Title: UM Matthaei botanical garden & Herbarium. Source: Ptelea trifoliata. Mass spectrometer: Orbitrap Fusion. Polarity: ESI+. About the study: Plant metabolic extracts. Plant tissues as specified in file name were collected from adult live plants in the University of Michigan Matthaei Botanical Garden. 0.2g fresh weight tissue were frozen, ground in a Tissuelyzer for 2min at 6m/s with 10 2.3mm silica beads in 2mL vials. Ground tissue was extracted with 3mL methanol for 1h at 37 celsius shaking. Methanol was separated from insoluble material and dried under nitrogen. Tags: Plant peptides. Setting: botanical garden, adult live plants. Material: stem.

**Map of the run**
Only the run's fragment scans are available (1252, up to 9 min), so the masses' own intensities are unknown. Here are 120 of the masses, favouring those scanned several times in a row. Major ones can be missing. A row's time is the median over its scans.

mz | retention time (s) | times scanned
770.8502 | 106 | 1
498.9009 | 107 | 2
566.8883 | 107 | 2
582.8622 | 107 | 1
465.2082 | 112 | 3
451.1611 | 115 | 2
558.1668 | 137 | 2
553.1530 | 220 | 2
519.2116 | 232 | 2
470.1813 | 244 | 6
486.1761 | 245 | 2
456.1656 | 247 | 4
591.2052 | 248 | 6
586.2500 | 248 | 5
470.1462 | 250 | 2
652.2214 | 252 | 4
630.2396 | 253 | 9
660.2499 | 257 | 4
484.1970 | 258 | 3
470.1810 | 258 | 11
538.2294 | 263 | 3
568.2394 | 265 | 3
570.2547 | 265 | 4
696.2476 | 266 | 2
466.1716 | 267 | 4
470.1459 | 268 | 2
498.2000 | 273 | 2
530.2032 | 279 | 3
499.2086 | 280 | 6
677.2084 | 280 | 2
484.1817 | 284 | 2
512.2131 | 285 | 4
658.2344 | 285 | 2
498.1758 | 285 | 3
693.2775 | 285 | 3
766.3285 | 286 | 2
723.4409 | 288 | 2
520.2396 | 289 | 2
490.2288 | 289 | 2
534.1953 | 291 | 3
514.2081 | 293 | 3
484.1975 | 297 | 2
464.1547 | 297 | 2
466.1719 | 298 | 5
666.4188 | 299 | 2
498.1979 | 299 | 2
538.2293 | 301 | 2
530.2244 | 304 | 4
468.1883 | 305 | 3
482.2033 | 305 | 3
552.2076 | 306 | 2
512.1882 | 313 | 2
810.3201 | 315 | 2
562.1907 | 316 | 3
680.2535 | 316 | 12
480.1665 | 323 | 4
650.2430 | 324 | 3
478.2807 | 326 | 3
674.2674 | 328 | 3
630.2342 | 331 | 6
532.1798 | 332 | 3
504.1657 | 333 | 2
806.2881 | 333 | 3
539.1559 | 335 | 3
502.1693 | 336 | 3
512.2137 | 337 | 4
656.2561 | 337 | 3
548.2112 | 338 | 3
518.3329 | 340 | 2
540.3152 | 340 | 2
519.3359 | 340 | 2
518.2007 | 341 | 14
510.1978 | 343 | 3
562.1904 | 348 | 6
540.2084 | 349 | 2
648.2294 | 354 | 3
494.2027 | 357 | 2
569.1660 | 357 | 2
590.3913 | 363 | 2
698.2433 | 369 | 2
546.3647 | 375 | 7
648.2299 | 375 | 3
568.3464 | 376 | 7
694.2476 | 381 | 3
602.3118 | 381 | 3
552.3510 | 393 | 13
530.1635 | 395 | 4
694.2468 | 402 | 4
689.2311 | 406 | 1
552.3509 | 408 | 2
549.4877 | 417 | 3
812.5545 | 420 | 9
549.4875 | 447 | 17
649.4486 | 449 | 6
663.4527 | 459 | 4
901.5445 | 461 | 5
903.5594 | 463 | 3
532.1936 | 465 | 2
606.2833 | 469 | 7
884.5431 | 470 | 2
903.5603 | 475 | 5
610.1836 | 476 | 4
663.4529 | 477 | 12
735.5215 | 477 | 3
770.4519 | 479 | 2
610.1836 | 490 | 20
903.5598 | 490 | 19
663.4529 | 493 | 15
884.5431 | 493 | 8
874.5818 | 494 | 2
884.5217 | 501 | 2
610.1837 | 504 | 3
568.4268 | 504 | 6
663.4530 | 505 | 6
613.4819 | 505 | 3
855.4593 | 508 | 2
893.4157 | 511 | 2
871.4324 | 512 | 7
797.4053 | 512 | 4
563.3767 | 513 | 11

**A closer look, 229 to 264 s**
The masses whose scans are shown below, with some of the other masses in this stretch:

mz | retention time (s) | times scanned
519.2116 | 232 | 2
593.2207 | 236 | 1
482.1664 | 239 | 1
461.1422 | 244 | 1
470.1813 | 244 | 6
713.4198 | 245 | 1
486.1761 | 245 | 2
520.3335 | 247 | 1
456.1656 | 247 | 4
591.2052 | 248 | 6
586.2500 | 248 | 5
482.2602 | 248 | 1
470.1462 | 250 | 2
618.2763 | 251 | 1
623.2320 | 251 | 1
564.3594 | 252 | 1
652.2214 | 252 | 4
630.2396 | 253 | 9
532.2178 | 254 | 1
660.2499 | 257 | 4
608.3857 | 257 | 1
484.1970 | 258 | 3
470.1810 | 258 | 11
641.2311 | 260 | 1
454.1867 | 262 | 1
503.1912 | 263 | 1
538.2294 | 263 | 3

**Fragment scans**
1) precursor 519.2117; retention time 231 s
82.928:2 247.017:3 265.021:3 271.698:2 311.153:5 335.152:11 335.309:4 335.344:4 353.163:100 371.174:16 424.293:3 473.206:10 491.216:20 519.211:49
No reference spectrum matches. Candidate ion formulas, none certain: C29H31N2O7+, score 0.37; C25H37NaO8P+, score 0.25. Precursor loses CO to 491.216, CH2O2 to 473.206.

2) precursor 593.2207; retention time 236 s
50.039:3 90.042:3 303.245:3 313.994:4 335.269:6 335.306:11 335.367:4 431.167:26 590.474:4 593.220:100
Best ion formula, uncertain: C27H38NaO13+. This scan alone may not settle the call.

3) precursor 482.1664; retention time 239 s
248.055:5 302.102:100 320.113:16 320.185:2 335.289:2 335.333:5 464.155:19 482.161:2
C22H28NO11+; most likely C22H27NO11 as [M+H]+. No structure assigned.
Assigned peaks: 248.055 C12H10NO5+; 302.102 C16H16NO5+; 320.113 C16H18NO6+; 464.155 C22H26NO10+ (H2O lost); 482.161 precursor

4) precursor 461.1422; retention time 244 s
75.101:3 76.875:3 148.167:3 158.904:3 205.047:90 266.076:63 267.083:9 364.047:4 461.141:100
C21H26NaO10+; most likely C21H26O10 as [M+Na]+. No structure assigned.
Assigned peaks: 205.047 C9H10NaO4+; 266.076 C11H15NaO6+•; 461.141 precursor
Ranked candidates for C21H26O10 [M+Na]+: 0.23 COc1cc(C(=O)C(CO)Oc2c(OC)cc(C(O)C(O)CO)cc2OC)ccc1O (in silico); 0.77 other

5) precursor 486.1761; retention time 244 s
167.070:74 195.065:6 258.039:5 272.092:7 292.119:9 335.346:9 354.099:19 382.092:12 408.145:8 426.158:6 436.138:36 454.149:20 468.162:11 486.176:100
Ion C25H28NO9+; neutral C25H27NO9, RDBE 13; structure open.
Assigned peaks: 167.070 C9H11O3+; 195.065 C10H11O4+; 258.039 C13H8NO5+; 272.092 C15H14NO4+; 292.119 C15H18NO5+; 354.099 C19H16NO6+; 382.092 C20H16NO7+; 408.145 C23H22NO6+ (C2H6O3 lost); 436.138 C24H22NO7+; 454.149 C24H24NO8+ (CH4O lost); 486.176 precursor

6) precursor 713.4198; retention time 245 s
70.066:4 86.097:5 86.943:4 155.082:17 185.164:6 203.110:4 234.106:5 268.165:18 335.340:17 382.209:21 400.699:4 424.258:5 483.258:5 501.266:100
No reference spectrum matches. No confident formula. Small ions: 155.082 C7H11N2O2+, 86.097 C5H12N+.

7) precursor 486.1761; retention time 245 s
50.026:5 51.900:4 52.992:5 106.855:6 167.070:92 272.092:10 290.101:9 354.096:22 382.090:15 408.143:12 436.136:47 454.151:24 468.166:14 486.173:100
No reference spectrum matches. No confident formula. Precursor loses H2O to 468.166, CH4O to 454.151.

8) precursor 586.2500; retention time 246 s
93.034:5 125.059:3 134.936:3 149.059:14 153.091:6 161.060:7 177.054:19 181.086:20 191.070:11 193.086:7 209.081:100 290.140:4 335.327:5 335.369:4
Tentatively Citrusin B, COc1cc(C(O)C(CO)Oc2c(OC)cc(C=CCO)cc2OC)ccc1OC1OC(CO)C(O)C(O)C1O or a related isomer (C27H36O13, [M+NH4]+).
Assigned peaks: 93.034 C6H5O+; 149.059 C9H9O2+; 153.091 C9H13O2+; 161.060 C10H9O2+; 177.054 C10H9O3+; 181.086 C10H13O3+; 191.070 C11H11O3+; 193.086 C11H13O3+; 209.081 C11H13O4+
Ranked candidates for C27H36O13 [M+NH4]+: 0.30 Citrusin B, COc1cc(C(O)C(CO)Oc2c(OC)cc(C=CCO)cc2OC)ccc1OC1OC(CO)C(O)C(O)C1O; 0.11 Guaiacylglycerol beta-sinapyl ether 7-O-glucoside, COc1cc(C(OC2OC(CO)C(O)C(O)C2O)C(CO)Oc2c(OC)cc(C=CCO)cc2OC)ccc1O; 0.03 COc1cc(C(O)C(CO)Oc2c(OC)cc(C=CCOC3OC(CO)C(O)C(O)C3O)cc2OC)ccc1O; 0.56 other

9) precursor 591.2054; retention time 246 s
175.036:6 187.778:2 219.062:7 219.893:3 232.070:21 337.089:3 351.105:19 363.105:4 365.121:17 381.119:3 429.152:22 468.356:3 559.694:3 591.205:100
Elutes with scan 8, and together they fit one molecule, C27H36O13, as [M+NH4]+ there and [M+Na]+ here. Tentatively Citrusin B, COc1cc(C(O)C(CO)Oc2c(OC)cc(C=CCO)cc2OC)ccc1OC1OC(CO)C(O)C(O)C1O or a related isomer (C27H36O13, [M+Na]+). Class: Lignan glycosides.
Assigned peaks: 175.036 C8H8NaO3+; 219.062 C10H12NaO4+; 232.070 C11H13NaO4+•; 337.089 C14H18NaO8+; 351.105 C15H20NaO8+; 363.105 C16H20NaO8+; 365.121 C16H22NaO8+; 381.119 C18H21O9+; 429.152 C21H26NaO8+; 591.205 precursor

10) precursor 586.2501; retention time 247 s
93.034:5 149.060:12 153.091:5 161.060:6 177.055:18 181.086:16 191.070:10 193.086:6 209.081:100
Tentatively Citrusin B, COc1cc(C(O)C(CO)Oc2c(OC)cc(C=CCO)cc2OC)ccc1OC1OC(CO)C(O)C(O)C1O or a related isomer (C27H36O13, [M+NH4]+).
Assigned peaks: 93.034 C6H5O+; 149.060 C9H9O2+; 153.091 C9H13O2+; 161.060 C10H9O2+; 177.055 C10H9O3+; 181.086 C10H13O3+; 191.070 C11H11O3+; 193.086 C11H13O3+; 209.081 C11H13O4+
Ranked candidates for C27H36O13 [M+NH4]+: 0.30 Citrusin B, COc1cc(C(O)C(CO)Oc2c(OC)cc(C=CCO)cc2OC)ccc1OC1OC(CO)C(O)C(O)C1O; 0.11 Guaiacylglycerol beta-sinapyl ether 7-O-glucoside, COc1cc(C(OC2OC(CO)C(O)C(O)C2O)C(CO)Oc2c(OC)cc(C=CCO)cc2OC)ccc1O; 0.03 COc1cc(C(O)C(CO)Oc2c(OC)cc(C=CCOC3OC(CO)C(O)C(O)C3O)cc2OC)ccc1O; 0.56 other

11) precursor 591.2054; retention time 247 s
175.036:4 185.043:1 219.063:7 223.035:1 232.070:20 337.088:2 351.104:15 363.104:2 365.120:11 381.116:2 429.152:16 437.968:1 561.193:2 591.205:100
Comes out with scan 8, and together they fit one molecule, C27H36O13, as [M+NH4]+ there and [M+Na]+ here. Tentatively Citrusin B, COc1cc(C(O)C(CO)Oc2c(OC)cc(C=CCO)cc2OC)ccc1OC1OC(CO)C(O)C(O)C1O or a related isomer (C27H36O13, [M+Na]+).
Assigned peaks: 175.036 C8H8NaO3+; 185.043 C6H10NaO5+; 219.063 C10H12NaO4+; 232.070 C11H13NaO4+•; 351.104 C15H20NaO8+; 363.104 C16H20NaO8+; 365.120 C16H22NaO8+; 381.116 C16H22NaO9+; 429.152 C21H26NaO8+; 561.193 C26H34NaO12+ (CH2O lost); 591.205 precursor

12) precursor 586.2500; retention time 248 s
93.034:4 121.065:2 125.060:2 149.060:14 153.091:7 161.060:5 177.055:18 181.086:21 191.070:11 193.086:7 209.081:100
Tentatively Citrusin B, COc1cc(C(O)C(CO)Oc2c(OC)cc(C=CCO)cc2OC)ccc1OC1OC(CO)C(O)C(O)C1O or a related isomer (C27H36O13, [M+NH4]+).
Assigned peaks: 93.034 C6H5O+; 149.060 C9H9O2+; 153.091 C9H13O2+; 161.060 C10H9O2+; 177.055 C10H9O3+; 181.086 C10H13O3+; 191.070 C11H11O3+; 193.086 C11H13O3+; 209.081 C11H13O4+
Ranked candidates for C27H36O13 [M+NH4]+: 0.30 Citrusin B, COc1cc(C(O)C(CO)Oc2c(OC)cc(C=CCO)cc2OC)ccc1OC1OC(CO)C(O)C(O)C1O; 0.11 Guaiacylglycerol beta-sinapyl ether 7-O-glucoside, COc1cc(C(OC2OC(CO)C(O)C(O)C2O)C(CO)Oc2c(OC)cc(C=CCO)cc2OC)ccc1O; 0.03 COc1cc(C(O)C(CO)Oc2c(OC)cc(C=CCOC3OC(CO)C(O)C(O)C3O)cc2OC)ccc1O; 0.56 other

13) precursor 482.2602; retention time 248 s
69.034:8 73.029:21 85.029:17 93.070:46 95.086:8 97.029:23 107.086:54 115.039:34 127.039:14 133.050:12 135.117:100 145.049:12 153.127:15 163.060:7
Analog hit: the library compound | CC(O)C=CC1C(C)CC(OC2OC(COC3OCC(O)(CO)C3O)C(O)C(O)C2O)CC1(C)C | [M+NH4]+ | delta -42.0470 | -C3H6. Formula C21H36O11, [M+NH4]+. The formula is firmer than the structure.
Assigned peaks: 69.034 C4H5O+; 85.029 C4H5O2+; 93.070 C7H9+; 95.086 C7H11+; 97.029 C5H5O2+; 107.086 C8H11+; 115.039 C5H7O3+; 127.039 C6H7O3+; 133.050 C5H9O4+; 135.117 C10H15+; 145.049 C6H9O4+; 153.127 C10H17O+; 163.060 C6H11O5+

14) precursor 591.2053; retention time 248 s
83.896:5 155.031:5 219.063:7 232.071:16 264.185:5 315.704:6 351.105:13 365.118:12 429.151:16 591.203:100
Comes out with scan 8, and the two masses fit one molecule, C27H36O13, as [M+NH4]+ there and [M+Na]+ here. Tentatively Citrusin B, COc1cc(C(O)C(CO)Oc2c(OC)cc(C=CCO)cc2OC)ccc1OC1OC(CO)C(O)C(O)C1O or a related isomer (C27H36O13, [M+Na]+). Class: Lignan glycosides.
Assigned peaks: 155.031 C5H8NaO4+; 219.063 C10H12NaO4+; 232.071 C11H13NaO4+•; 351.105 C15H20NaO8+; 429.151 C21H26NaO8+; 591.203 precursor

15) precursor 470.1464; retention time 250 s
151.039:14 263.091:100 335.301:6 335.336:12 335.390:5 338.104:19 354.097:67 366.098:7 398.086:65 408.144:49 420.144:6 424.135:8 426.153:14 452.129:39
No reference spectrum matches. Candidate ion formulas, none certain: C24H24NO9+, score 0.17. Precursor loses C5H8O4 to 338.104.

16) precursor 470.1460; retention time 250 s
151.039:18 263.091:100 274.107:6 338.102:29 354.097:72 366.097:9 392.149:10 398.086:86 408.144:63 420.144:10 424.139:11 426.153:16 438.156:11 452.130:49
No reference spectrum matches. Candidate ion formulas, none certain: C24H24NO9+, score 0.51. Assuming C24H24NO9+: fragments: 424.139 C23H22NO7+, 408.144 C23H22NO6+, 398.086 C20H16NO8+, 392.149 C23H22NO5+, 366.097 C20H16NO6+, 354.097 C19H16NO6+, 338.102 C19H16NO5+, 274.107 C15H16NO4+, 263.091 C14H15O5+, 151.039 C8H7O3+.

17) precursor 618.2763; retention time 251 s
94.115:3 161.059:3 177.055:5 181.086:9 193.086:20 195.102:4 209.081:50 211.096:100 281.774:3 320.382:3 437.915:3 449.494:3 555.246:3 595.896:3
C28H44NO14+; most likely C28H40O14 as [M+NH4]+. No structure assigned. Class: Lignan glycosides.
Assigned peaks: 177.055 C10H9O3+; 181.086 C10H13O3+; 193.086 C11H13O3+; 209.081 C11H13O4+; 211.096 C11H15O4+
Ranked candidates for C28H40O14 [M+NH4]+: 0.06 COc1cc(C(OC2OC(CO)C(O)C(O)C2O)C(CO)Oc2c(OC)cc(CCCO)cc2OC)cc(OC)c1O (in silico); 0.04 COc1cc(CCCO)cc(OC)c1OC(CO)C(O)c1cc(OC)c(OC2OC(CO)C(O)C(O)C2O)c(OC)c1 (in silico); 0.03 COc1cc(C(O)C(COC2OC(CO)C(O)C(O)C2O)Oc2c(OC)cc(CCCO)cc2OC)cc(OC)c1O (in silico); 0.87 other

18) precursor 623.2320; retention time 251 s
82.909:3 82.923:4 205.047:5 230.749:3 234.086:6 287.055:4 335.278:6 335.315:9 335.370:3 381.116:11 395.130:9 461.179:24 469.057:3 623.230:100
Appears at about the same time as scan 17, and the two masses fit one molecule, C28H40O14, as [M+NH4]+ there and [M+Na]+ here. That would make the ion C28H40NaO14+.
Assigned peaks: 205.047 C9H10NaO4+; 234.086 C11H15NaO4+•; 287.055 C15H11O6+; 381.116 C16H22NaO9+; 395.130 C17H24NaO9+; 461.179 C22H30NaO9+; 469.057 C17H18NaO14+; 623.230 precursor

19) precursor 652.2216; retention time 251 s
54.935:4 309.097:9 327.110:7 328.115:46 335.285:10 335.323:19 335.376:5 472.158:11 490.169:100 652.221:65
Best ion formula, uncertain: C28H39NNaO15+. This ion alone may not settle the call.
Assigned peaks: 309.097 C15H17O7+; 328.115 C16H19NNaO5+; 472.158 C22H27NNaO9+; 490.169 C22H29NNaO10+; 652.221 precursor

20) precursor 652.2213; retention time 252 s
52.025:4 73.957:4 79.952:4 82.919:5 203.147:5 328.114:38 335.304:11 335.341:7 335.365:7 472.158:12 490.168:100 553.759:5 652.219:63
Best ion formula, uncertain: C28H39NNaO15+. This ion alone may not settle the call.
Assigned peaks: 328.114 C16H19NNaO5+; 472.158 C22H27NNaO9+; 490.168 C22H29NNaO10+; 652.219 precursor

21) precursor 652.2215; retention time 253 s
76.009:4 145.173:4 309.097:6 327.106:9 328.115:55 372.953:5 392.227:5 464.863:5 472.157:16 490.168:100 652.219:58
Best ion formula, uncertain: C28H39NNaO15+. This ion alone may not settle the call.
Assigned peaks: 309.097 C15H17O7+; 328.115 C16H19NNaO5+; 472.157 C22H27NNaO9+; 490.168 C22H29NNaO10+; 652.219 precursor

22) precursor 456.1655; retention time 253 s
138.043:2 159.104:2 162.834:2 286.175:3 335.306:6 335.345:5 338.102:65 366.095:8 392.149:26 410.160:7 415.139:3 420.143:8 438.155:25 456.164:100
Best ion formula, uncertain: C24H26NO8+.
Assigned peaks: 338.102 C19H16NO5+; 392.149 C23H22NO5+ (CH2O2 + H2O lost); 410.160 C23H24NO6+ (CH2O2 lost); 415.139 C22H23O8+ (C2H3N lost); 420.143 C24H22NO6+ (2 H2O lost); 438.155 C24H24NO7+ (H2O lost); 456.164 precursor

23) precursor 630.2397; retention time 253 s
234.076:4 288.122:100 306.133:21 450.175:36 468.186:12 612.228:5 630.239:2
The ion is C28H40NO15+. Class: Quinolines and derivatives.
Assigned peaks: 234.076 C12H12NO4+; 288.122 C16H18NO4+; 306.133 C16H20NO5+; 450.175 C22H28NO9+; 468.186 C22H30NO10+; 612.228 C28H38NO14+ (H2O lost); 630.239 precursor

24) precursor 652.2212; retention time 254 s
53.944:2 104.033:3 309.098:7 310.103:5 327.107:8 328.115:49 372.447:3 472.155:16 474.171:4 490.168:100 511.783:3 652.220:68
Best ion formula, uncertain: C28H39NNaO15+. This ion alone may not settle the call.
Assigned peaks: 309.098 C15H17O7+; 327.107 C15H19O8+; 328.115 C16H19NNaO5+; 472.155 C19H29NaO12+•; 490.168 C22H29NNaO10+; 652.220 precursor

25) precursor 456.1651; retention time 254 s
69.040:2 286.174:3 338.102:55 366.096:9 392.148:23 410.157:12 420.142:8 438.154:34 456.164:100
Best ion formula, uncertain: C24H26NO8+.
Assigned peaks: 338.102 C19H16NO5+; 366.096 C20H16NO6+ (C4H10O2 lost); 392.148 C23H22NO5+ (CH2O2 + H2O lost); 438.154 C24H24NO7+ (H2O lost); 456.164 precursor

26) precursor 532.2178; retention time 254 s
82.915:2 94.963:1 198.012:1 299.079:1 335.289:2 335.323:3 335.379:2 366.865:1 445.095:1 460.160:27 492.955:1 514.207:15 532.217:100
Best ion formula, uncertain: C27H34NO10+. This ion alone may not settle the call.
Assigned peaks: 460.160 C23H26NO9+ (C4H8O lost); 514.207 C27H32NO9+ (H2O lost); 532.217 precursor

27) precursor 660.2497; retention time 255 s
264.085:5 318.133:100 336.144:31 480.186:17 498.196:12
C29H42NO16+; most likely C29H41NO16 as [M+H]+. No structure assigned.
Assigned peaks: 318.133 C17H20NO5+; 336.144 C17H22NO6+; 480.186 C23H30NO10+; 498.196 C23H32NO11+

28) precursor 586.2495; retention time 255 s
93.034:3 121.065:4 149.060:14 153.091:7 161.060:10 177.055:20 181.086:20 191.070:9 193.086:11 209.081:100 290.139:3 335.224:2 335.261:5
Tentatively Citrusin B, COc1cc(C(O)C(CO)Oc2c(OC)cc(C=CCO)cc2OC)ccc1OC1OC(CO)C(O)C(O)C1O or a related isomer (C27H36O13, [M+NH4]+).
Assigned peaks: 149.060 C9H9O2+; 153.091 C9H13O2+; 161.060 C10H9O2+; 177.055 C10H9O3+; 181.086 C10H13O3+; 191.070 C11H11O3+; 193.086 C11H13O3+; 209.081 C11H13O4+
Ranked candidates for C27H36O13 [M+NH4]+: 0.30 Citrusin B, COc1cc(C(O)C(CO)Oc2c(OC)cc(C=CCO)cc2OC)ccc1OC1OC(CO)C(O)C(O)C1O; 0.11 Guaiacylglycerol beta-sinapyl ether 7-O-glucoside, COc1cc(C(OC2OC(CO)C(O)C(O)C2O)C(CO)Oc2c(OC)cc(C=CCO)cc2OC)ccc1O; 0.03 COc1cc(C(O)C(CO)Oc2c(OC)cc(C=CCOC3OC(CO)C(O)C(O)C3O)cc2OC)ccc1O; 0.56 other

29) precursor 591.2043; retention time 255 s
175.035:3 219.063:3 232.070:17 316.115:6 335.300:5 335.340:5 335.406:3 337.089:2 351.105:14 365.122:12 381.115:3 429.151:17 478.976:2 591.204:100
Comes out with scan 8, and the two masses fit one molecule, C27H36O13, as [M+NH4]+ there and [M+Na]+ here. Tentatively Citrusin B, COc1cc(C(O)C(CO)Oc2c(OC)cc(C=CCO)cc2OC)ccc1OC1OC(CO)C(O)C(O)C1O or a related isomer (C27H36O13, [M+Na]+). Class: Lignan glycosides.
Assigned peaks: 219.063 C10H12NaO4+; 232.070 C11H13NaO4+•; 316.115 C14H20O8+•; 337.089 C14H18NaO8+; 351.105 C15H20NaO8+; 381.115 C16H22NaO9+; 429.151 C21H26NaO8+; 591.204 precursor

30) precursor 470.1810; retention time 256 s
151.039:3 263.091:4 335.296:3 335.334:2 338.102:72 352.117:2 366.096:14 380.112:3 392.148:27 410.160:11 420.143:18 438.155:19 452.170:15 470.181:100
The ion is C25H28NO8+.
Assigned peaks: 151.039 C8H7O3+; 263.091 C14H15O5+; 338.102 C19H16NO5+; 366.096 C20H16NO6+; 380.112 C21H18NO6+ (C4H10O2 lost); 392.148 C23H22NO5+ (C2H6O3 lost); 410.160 C23H24NO6+ (C2H4O2 lost); 420.143 C24H22NO6+; 438.155 C24H24NO7+ (CH4O lost); 452.170 C25H26NO7+ (H2O lost); 470.181 precursor

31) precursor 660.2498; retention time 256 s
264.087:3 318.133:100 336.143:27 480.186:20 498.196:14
C29H42NO16+; most likely C29H41NO16 as [M+H]+. No structure assigned.
Assigned peaks: 318.133 C17H20NO5+; 336.143 C17H22NO6+; 480.186 C23H30NO10+; 498.196 C23H32NO11+

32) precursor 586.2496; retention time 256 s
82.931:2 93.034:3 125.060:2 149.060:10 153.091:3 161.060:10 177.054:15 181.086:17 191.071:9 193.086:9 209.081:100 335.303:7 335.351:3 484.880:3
Tentatively Citrusin B, COc1cc(C(O)C(CO)Oc2c(OC)cc(C=CCO)cc2OC)ccc1OC1OC(CO)C(O)C(O)C1O or a related isomer (C27H36O13, [M+NH4]+).
Assigned peaks: 149.060 C9H9O2+; 161.060 C10H9O2+; 177.054 C10H9O3+; 181.086 C10H13O3+; 191.071 C11H11O3+; 193.086 C11H13O3+; 209.081 C11H13O4+
Ranked candidates for C27H36O13 [M+NH4]+: 0.30 Citrusin B, COc1cc(C(O)C(CO)Oc2c(OC)cc(C=CCO)cc2OC)ccc1OC1OC(CO)C(O)C(O)C1O; 0.11 Guaiacylglycerol beta-sinapyl ether 7-O-glucoside, COc1cc(C(OC2OC(CO)C(O)C(O)C2O)C(CO)Oc2c(OC)cc(C=CCO)cc2OC)ccc1O; 0.03 COc1cc(C(O)C(CO)Oc2c(OC)cc(C=CCOC3OC(CO)C(O)C(O)C3O)cc2OC)ccc1O; 0.56 other

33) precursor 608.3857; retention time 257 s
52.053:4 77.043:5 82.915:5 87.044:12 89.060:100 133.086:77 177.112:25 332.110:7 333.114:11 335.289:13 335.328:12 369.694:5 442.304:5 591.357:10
HO-PEG13-OH, OCCOCCOCCOCCOCCOCCOCCOCCOCCOCCOCCOCCOCCO; C26H54O14, [M+NH4]+. No standard was run. Class: Organooxygen compounds.
Assigned peaks: 87.044 C4H7O2+; 89.060 C4H9O2+ (*CCOCCO); 133.086 C6H13O3+ (*CCOCCOCCO); 177.112 C8H17O4+ (*CCOCCOCCOCCO); 442.304 C20H44NO9+; 591.357 C26H55O14+ (NH3 lost)
Ranked candidates for C26H54O14 [M+NH4]+: 0.93 HO-PEG13-OH, OCCOCCOCCOCCOCCOCCOCCOCCOCCOCCOCCOCCOCCO; 0.07 other

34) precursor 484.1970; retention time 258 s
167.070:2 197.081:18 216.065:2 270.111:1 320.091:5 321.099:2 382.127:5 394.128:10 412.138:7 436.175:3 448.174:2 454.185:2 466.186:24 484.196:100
The ion is C26H30NO8+.
Assigned peaks: 167.070 C9H11O3+; 197.081 C10H13O4+; 216.065 C12H10NO3+; 320.091 C19H14NO4+; 321.099 C16H17O7+; 394.128 C22H20NO6+ (C4H10O2 lost); 412.138 C22H22NO7+ (C4H8O lost); 436.175 C25H26NO6+ (CH4O2 lost); 448.174 C26H26NO6+ (2 H2O lost); 454.185 C25H28NO7+ (CH2O lost); 466.186 C26H28NO7+ (H2O lost); 484.196 precursor

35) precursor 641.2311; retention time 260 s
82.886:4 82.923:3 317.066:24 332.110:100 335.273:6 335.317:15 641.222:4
Best ion formula, uncertain: C30H38N2NaO12+. This ion alone may not settle the call.
Assigned peaks: 317.066 C16H13O7+; 332.110 C15H19NNaO6+; 335.273 C25H35+

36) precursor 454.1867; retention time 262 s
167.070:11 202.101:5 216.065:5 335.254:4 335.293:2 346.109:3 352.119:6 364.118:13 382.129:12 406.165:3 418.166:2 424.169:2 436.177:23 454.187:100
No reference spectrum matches. No confident formula. Precursor loses H2O to 436.177.

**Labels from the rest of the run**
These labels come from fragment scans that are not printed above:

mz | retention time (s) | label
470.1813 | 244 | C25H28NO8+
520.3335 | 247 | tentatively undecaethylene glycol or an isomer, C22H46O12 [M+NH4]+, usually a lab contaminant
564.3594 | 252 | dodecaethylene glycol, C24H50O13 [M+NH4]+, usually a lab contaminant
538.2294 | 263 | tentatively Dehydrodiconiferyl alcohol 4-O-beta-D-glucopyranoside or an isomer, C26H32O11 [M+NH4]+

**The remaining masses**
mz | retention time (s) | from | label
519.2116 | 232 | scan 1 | no label
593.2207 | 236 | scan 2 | tentatively C27H38NaO13+
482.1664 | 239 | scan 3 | probably C22H27NO11 [M+H]+
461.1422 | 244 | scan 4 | probably C21H26O10 [M+Na]+
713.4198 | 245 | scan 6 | no label
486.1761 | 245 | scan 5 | C25H28NO9+
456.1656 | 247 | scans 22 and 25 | tentatively C24H26NO8+
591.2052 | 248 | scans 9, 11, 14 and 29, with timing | probably [M+Na]+ of the molecule that gives 586.2500 (tentatively Citrusin B or an isomer)
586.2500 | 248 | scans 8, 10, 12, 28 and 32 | tentatively Citrusin B or an isomer, C27H36O13 [M+NH4]+
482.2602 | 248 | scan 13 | probably C21H36O11 [M+NH4]+
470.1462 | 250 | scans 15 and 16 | no label
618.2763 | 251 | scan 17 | probably C28H40O14 [M+NH4]+
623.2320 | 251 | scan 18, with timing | probably [M+Na]+ of the molecule that gives 618.2763 (C28H40O14)
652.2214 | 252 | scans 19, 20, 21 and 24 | tentatively C28H39NNaO15+
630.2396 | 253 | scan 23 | C28H40NO15+
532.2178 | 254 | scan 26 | tentatively C27H34NO10+
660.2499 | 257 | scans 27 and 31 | probably C29H41NO16 [M+H]+
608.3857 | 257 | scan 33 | HO-PEG13-OH, C26H54O14 [M+NH4]+, usually a lab contaminant
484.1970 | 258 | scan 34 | C26H30NO8+
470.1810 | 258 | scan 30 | C25H28NO8+
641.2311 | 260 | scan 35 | tentatively C30H38N2NaO12+
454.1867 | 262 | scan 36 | no label
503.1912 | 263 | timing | probably [M+H-H2O]+ of the molecule that gives 538.2294 (C26H32O11)

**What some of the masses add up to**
- At 248 s, 2 masses probably come from one molecule, tentatively Citrusin B or an isomer (C27H36O13): 586.2500 [M+NH4]+ and 591.2052 [M+Na]+.
- At 251 s, 2 masses probably come from one molecule, C28H40O14: 618.2763 [M+NH4]+ and 623.2320 [M+Na]+.
- At 263 s, 2 masses probably come from one molecule, tentatively Dehydrodiconiferyl alcohol 4-O-beta-D-glucopyranoside or an isomer (C26H32O11): 538.2294 [M+NH4]+ and 503.1912 [M+H-H2O]+.